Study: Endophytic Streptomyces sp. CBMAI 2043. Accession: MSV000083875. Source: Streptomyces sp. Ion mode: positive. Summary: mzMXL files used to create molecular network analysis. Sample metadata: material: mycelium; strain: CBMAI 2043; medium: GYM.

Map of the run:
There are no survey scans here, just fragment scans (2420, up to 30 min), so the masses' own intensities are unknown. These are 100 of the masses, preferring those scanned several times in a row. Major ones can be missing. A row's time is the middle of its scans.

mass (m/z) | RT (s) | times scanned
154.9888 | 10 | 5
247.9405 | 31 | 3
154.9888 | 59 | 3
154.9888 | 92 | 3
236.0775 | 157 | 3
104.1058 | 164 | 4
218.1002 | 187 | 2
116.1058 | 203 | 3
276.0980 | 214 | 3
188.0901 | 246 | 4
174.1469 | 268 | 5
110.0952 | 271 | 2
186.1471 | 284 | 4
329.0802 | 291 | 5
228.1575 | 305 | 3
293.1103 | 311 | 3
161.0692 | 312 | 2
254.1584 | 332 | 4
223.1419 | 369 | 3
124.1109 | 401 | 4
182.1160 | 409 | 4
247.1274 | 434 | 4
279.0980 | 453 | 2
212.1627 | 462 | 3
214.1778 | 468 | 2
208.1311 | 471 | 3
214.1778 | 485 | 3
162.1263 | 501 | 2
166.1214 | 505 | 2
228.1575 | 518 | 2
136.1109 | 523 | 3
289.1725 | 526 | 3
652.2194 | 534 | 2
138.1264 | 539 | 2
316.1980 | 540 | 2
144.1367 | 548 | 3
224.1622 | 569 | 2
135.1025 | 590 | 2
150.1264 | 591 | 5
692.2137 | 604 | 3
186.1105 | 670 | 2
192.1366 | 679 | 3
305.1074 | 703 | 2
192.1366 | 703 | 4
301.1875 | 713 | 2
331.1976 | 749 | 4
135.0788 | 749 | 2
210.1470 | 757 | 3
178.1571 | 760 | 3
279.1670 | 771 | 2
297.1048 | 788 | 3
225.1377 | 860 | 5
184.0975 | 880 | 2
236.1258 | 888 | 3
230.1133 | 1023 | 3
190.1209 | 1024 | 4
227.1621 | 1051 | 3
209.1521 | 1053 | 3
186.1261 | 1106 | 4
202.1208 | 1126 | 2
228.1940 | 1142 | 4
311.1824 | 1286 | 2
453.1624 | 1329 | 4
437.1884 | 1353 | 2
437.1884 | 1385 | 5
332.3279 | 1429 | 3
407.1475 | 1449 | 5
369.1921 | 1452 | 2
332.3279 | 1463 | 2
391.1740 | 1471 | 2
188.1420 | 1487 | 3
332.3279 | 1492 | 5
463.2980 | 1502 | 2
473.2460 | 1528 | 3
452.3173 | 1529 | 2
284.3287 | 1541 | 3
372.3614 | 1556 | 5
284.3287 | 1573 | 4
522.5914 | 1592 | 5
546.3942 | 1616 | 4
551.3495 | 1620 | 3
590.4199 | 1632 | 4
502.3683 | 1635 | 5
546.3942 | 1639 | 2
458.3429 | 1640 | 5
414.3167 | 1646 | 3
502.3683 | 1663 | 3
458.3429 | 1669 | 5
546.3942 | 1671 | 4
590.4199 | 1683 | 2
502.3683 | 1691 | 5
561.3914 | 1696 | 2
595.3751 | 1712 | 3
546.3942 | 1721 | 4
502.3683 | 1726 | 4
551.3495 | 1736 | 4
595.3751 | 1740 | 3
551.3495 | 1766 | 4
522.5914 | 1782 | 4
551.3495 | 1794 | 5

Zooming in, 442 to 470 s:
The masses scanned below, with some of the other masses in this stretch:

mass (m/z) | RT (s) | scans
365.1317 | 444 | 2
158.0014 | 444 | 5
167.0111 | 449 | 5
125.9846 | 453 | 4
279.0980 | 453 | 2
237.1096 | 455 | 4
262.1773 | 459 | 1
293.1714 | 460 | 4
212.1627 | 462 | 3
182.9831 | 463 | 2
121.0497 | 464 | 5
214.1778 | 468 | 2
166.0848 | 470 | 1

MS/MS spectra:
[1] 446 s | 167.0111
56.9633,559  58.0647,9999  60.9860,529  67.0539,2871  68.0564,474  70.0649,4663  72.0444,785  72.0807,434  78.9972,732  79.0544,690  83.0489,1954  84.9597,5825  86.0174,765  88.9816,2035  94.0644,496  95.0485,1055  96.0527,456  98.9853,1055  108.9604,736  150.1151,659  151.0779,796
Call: Reads as inorganic or metal-containing ion. This scan alone may not settle the call. (p = 0.77)

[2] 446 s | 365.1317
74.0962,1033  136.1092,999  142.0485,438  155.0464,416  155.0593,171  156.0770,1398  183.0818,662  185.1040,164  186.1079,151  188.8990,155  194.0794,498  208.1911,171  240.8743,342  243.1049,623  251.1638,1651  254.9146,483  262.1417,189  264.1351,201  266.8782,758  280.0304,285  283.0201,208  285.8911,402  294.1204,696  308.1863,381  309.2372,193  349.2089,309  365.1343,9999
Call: Best ion formula, uncertain: C20H22NaO5+. This scan alone may not settle the call.

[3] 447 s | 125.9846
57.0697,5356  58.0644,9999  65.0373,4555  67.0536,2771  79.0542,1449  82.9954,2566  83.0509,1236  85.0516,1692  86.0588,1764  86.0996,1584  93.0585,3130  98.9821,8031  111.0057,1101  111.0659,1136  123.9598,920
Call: Unassigned.

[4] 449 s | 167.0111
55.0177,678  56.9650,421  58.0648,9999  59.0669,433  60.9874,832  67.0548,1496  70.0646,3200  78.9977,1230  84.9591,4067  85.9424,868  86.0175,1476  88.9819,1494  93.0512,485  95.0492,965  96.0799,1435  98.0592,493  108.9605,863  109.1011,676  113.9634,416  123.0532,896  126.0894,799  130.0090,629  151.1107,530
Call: Reads as inorganic or metal-containing ion. This scan alone may not settle the call. (p = 0.78)

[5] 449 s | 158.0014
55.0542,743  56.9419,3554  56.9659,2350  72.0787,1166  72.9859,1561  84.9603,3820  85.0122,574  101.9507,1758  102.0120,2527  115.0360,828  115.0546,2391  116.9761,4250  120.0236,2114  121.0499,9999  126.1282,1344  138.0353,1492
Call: Unassigned.

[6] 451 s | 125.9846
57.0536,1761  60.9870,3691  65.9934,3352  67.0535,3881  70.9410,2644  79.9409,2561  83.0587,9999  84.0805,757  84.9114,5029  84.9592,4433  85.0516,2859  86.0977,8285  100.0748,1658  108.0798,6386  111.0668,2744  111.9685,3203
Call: Unassigned.

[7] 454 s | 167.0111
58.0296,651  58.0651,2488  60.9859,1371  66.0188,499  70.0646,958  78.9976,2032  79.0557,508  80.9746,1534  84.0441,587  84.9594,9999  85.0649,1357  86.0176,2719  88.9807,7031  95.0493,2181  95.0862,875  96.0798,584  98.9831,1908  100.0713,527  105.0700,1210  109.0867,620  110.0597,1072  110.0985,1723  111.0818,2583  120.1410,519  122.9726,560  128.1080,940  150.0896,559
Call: Reads as inorganic or metal-containing ion. This scan alone may not settle the call. (p = 0.78)

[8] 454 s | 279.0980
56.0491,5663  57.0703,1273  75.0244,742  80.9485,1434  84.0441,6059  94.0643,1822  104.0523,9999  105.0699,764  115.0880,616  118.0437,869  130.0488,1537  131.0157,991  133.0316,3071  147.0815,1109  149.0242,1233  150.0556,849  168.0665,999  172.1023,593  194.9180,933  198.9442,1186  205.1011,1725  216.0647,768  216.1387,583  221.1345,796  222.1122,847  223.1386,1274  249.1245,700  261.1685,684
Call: [M+H]+ of C10H18N2O5S; best candidate, uncertain: gamma-Glutamylmethionine, CSCCC(NC(=O)CCC(N)C(=O)O)C(=O)O. (p = 0.52).
Assigned peaks:
205.1011 = C8H17N2O2S+ (loss of C2H2O3)
168.0665 = C8H10NO3+
150.0556 = C8H8NO2+
149.0242 = C8H5O3+
147.0815 = C10H11O+
133.0316 = C5H9O2S+
131.0157 = C5H7O2S+
105.0699 = C8H9+
104.0523 = C4H10NS+
94.0643 = C6H8N+
84.0441 = C4H6NO+
57.0703 = C4H9+
56.0491 = C3H6N+
Chance of each structure for C10H18N2O5S [M+H]+:
gamma-Glutamylmethionine, CSCCC(NC(=O)CCC(N)C(=O)O)C(=O)O (0.52)
Met-Glu, CSCCC(N)C(=O)NC(CCC(=O)O)C(=O)O (0.03)
not listed (0.45)

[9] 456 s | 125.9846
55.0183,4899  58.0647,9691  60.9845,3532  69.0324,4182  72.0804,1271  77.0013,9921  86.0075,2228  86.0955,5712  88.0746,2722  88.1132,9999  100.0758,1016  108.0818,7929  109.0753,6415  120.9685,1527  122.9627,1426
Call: Unknown.

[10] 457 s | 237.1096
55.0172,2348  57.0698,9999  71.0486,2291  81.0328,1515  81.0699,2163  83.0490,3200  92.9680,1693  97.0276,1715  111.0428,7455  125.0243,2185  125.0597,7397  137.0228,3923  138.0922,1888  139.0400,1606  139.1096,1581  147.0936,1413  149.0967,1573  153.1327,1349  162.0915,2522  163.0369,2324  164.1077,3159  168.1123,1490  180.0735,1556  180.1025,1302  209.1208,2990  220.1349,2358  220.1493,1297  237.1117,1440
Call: Best ion formula, uncertain: C13H17O4+.

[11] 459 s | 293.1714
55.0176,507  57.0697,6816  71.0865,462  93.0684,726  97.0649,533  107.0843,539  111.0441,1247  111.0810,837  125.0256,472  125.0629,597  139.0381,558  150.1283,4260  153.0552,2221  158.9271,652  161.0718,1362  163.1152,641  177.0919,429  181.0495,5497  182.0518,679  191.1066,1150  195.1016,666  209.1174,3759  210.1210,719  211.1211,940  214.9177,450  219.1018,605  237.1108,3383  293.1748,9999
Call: Precursor loses C4H8 to 237.1108. Fragments with one fitting formula: 111.0810 C7H11O+, 111.0441 C6H7O2+, 97.0649 C6H9O+, 57.0697 C4H9+, 55.0176 C3H3O+. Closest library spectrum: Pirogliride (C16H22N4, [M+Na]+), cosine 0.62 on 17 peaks; too weak to name it.

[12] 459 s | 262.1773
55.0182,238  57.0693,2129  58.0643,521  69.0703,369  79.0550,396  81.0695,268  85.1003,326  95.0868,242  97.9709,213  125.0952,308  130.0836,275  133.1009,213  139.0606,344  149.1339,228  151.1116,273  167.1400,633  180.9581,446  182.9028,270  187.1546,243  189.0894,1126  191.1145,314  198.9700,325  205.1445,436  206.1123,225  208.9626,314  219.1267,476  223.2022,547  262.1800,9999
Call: Best ion formula, uncertain: C16H24NO2+.

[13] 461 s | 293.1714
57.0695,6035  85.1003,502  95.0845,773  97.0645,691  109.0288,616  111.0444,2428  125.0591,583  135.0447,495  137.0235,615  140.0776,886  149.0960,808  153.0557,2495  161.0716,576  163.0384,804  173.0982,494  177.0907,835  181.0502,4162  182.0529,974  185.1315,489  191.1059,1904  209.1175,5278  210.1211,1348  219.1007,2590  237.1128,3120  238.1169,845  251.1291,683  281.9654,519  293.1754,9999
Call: Fragments with one fitting formula: 111.0444 C6H7O2+, 57.0695 C4H9+. Formula candidates: C17H25O4+ 0.46.

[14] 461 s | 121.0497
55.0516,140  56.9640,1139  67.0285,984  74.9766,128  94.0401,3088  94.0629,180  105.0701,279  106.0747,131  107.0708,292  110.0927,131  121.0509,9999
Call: Ion C5H5N4+, likely [M+H]+ of C5H4N4; structure open. This scan alone may not settle the call. (p = 0.88).
Assigned peaks:
121.0509 = C5H5N4+ precursor
94.0401 = C4H4N3+ (loss of HCN)
67.0285 = C3H3N2+ (loss of C2H2N2)
Chance of each structure for C5H4N4 [M+H]+:
Purine, c1ncc2nc[nH]c2n1 (0.31)
1H-pyrrolo[2,3-d]imidazol-5-imine, N=C1C=c2[nH]cnc2=N1 (0.12)
not listed (0.57)

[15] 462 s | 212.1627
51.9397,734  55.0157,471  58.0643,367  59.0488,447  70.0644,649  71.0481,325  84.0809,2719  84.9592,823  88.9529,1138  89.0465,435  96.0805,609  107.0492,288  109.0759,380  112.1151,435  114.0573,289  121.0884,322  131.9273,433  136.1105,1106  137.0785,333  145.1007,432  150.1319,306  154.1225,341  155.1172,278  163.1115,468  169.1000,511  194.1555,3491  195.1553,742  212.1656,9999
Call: The ion is C12H22NO2+.

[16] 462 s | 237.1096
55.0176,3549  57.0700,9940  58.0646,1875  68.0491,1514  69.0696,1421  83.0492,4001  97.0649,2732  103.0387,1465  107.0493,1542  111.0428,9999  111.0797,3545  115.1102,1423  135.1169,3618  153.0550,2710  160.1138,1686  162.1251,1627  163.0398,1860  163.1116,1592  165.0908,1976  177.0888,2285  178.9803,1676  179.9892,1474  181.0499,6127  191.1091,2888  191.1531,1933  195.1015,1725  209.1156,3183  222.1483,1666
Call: The ion is C13H17O4+. (p = 0.93).
Assigned peaks:
195.1015 = C11H15O3+ (loss of C2H2O)
181.0499 = C9H9O4+ (loss of C4H8)
165.0908 = C10H13O2+ (loss of C3H4O2)
163.1116 = C11H15O+ (loss of C2H2O3)
163.0398 = C9H7O3+ (loss of C4H10O)
153.0550 = C8H9O3+ (loss of C5H8O)
135.1169 = C10H15+
111.0797 = C7H11O+
107.0493 = C7H7O+
103.0387 = C4H7O3+
97.0649 = C6H9O+
83.0492 = C5H7O+
69.0696 = C5H9+
57.0700 = C4H9+
55.0176 = C3H3O+
Chance of each structure for C13H16O4 [M+H]+:
COc1cc2c(cc1OC)C(=O)CC(C)(C)O2 (0.18)
not listed (0.82)

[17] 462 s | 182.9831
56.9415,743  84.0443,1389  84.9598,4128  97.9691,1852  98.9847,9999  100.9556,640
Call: Reads as inorganic or metal-containing ion. (p = 0.80)

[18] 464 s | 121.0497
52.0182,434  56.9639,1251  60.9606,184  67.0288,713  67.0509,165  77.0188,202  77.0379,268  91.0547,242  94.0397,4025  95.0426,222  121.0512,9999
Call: Ion C5H5N4+, likely [M+H]+ of C5H4N4; structure open. This scan alone may not settle the call. (p = 0.88).
Assigned peaks:
121.0512 = C5H5N4+ precursor
94.0397 = C4H4N3+ (loss of HCN)
67.0288 = C3H3N2+ (loss of C2H2N2)
52.0182 = C3H2N+ (loss of C2H3N3)
Chance of each structure for C5H4N4 [M+H]+:
Purine, c1ncc2nc[nH]c2n1 (0.31)
1H-pyrrolo[2,3-d]imidazol-5-imine, N=C1C=c2[nH]cnc2=N1 (0.12)
not listed (0.57)

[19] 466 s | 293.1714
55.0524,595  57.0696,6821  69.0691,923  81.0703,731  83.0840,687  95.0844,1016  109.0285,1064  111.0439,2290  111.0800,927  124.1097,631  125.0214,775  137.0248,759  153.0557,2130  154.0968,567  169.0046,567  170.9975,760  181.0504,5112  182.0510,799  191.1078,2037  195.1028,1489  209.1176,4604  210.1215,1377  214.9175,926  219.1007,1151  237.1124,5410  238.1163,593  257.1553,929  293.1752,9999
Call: Precursor loses C4H8 to 237.1124. Fragments with one fitting formula: 154.0968 C7H12N3O+, 81.0703 C6H9+, 69.0691 C5H9+, 57.0696 C4H9+. Formula candidates: C17H25O4+ 0.41.

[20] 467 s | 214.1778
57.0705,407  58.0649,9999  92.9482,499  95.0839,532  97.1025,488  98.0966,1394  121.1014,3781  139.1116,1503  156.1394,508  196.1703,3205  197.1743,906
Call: Ion C12H24NO2+, likely [M+H]+ of C12H23NO2; structure open. (p = 0.84).
Assigned peaks:
196.1703 = C12H22NO+ (loss of H2O)
139.1116 = C9H15O+ (loss of C3H9NO)
121.1014 = C9H13+
98.0966 = C6H12N+
58.0649 = C3H8N+
57.0705 = C4H9+

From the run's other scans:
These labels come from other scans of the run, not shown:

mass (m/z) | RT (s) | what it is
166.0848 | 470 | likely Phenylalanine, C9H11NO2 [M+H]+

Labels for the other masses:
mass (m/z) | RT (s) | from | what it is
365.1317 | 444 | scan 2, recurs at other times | tentatively C20H22NaO5+ (perhaps background, or a peak's tail)
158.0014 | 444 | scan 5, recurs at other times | unknown (perhaps background, or a peak's tail)
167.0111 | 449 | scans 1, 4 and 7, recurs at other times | probably an inorganic or metal-containing ion (perhaps background, or a peak's tail)
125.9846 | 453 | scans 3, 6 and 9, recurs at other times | unknown (perhaps background, or a peak's tail)
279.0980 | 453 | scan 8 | tentatively gamma-Glutamylmethionine, C10H18N2O5S [M+H]+
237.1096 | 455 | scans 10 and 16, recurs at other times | tentatively C13H17O4+ (perhaps background, or a peak's tail)
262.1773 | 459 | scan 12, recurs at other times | tentatively C16H24NO2+ (perhaps background, or a peak's tail)
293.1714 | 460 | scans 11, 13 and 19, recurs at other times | unknown (perhaps background, or a peak's tail)
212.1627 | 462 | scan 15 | probably C12H22NO2+
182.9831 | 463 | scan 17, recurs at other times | probably an inorganic or metal-containing ion (perhaps background, or a peak's tail)
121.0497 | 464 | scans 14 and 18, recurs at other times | probably C5H4N4 [M+H]+ (perhaps background, or a peak's tail)
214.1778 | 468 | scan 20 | probably C12H23NO2 [M+H]+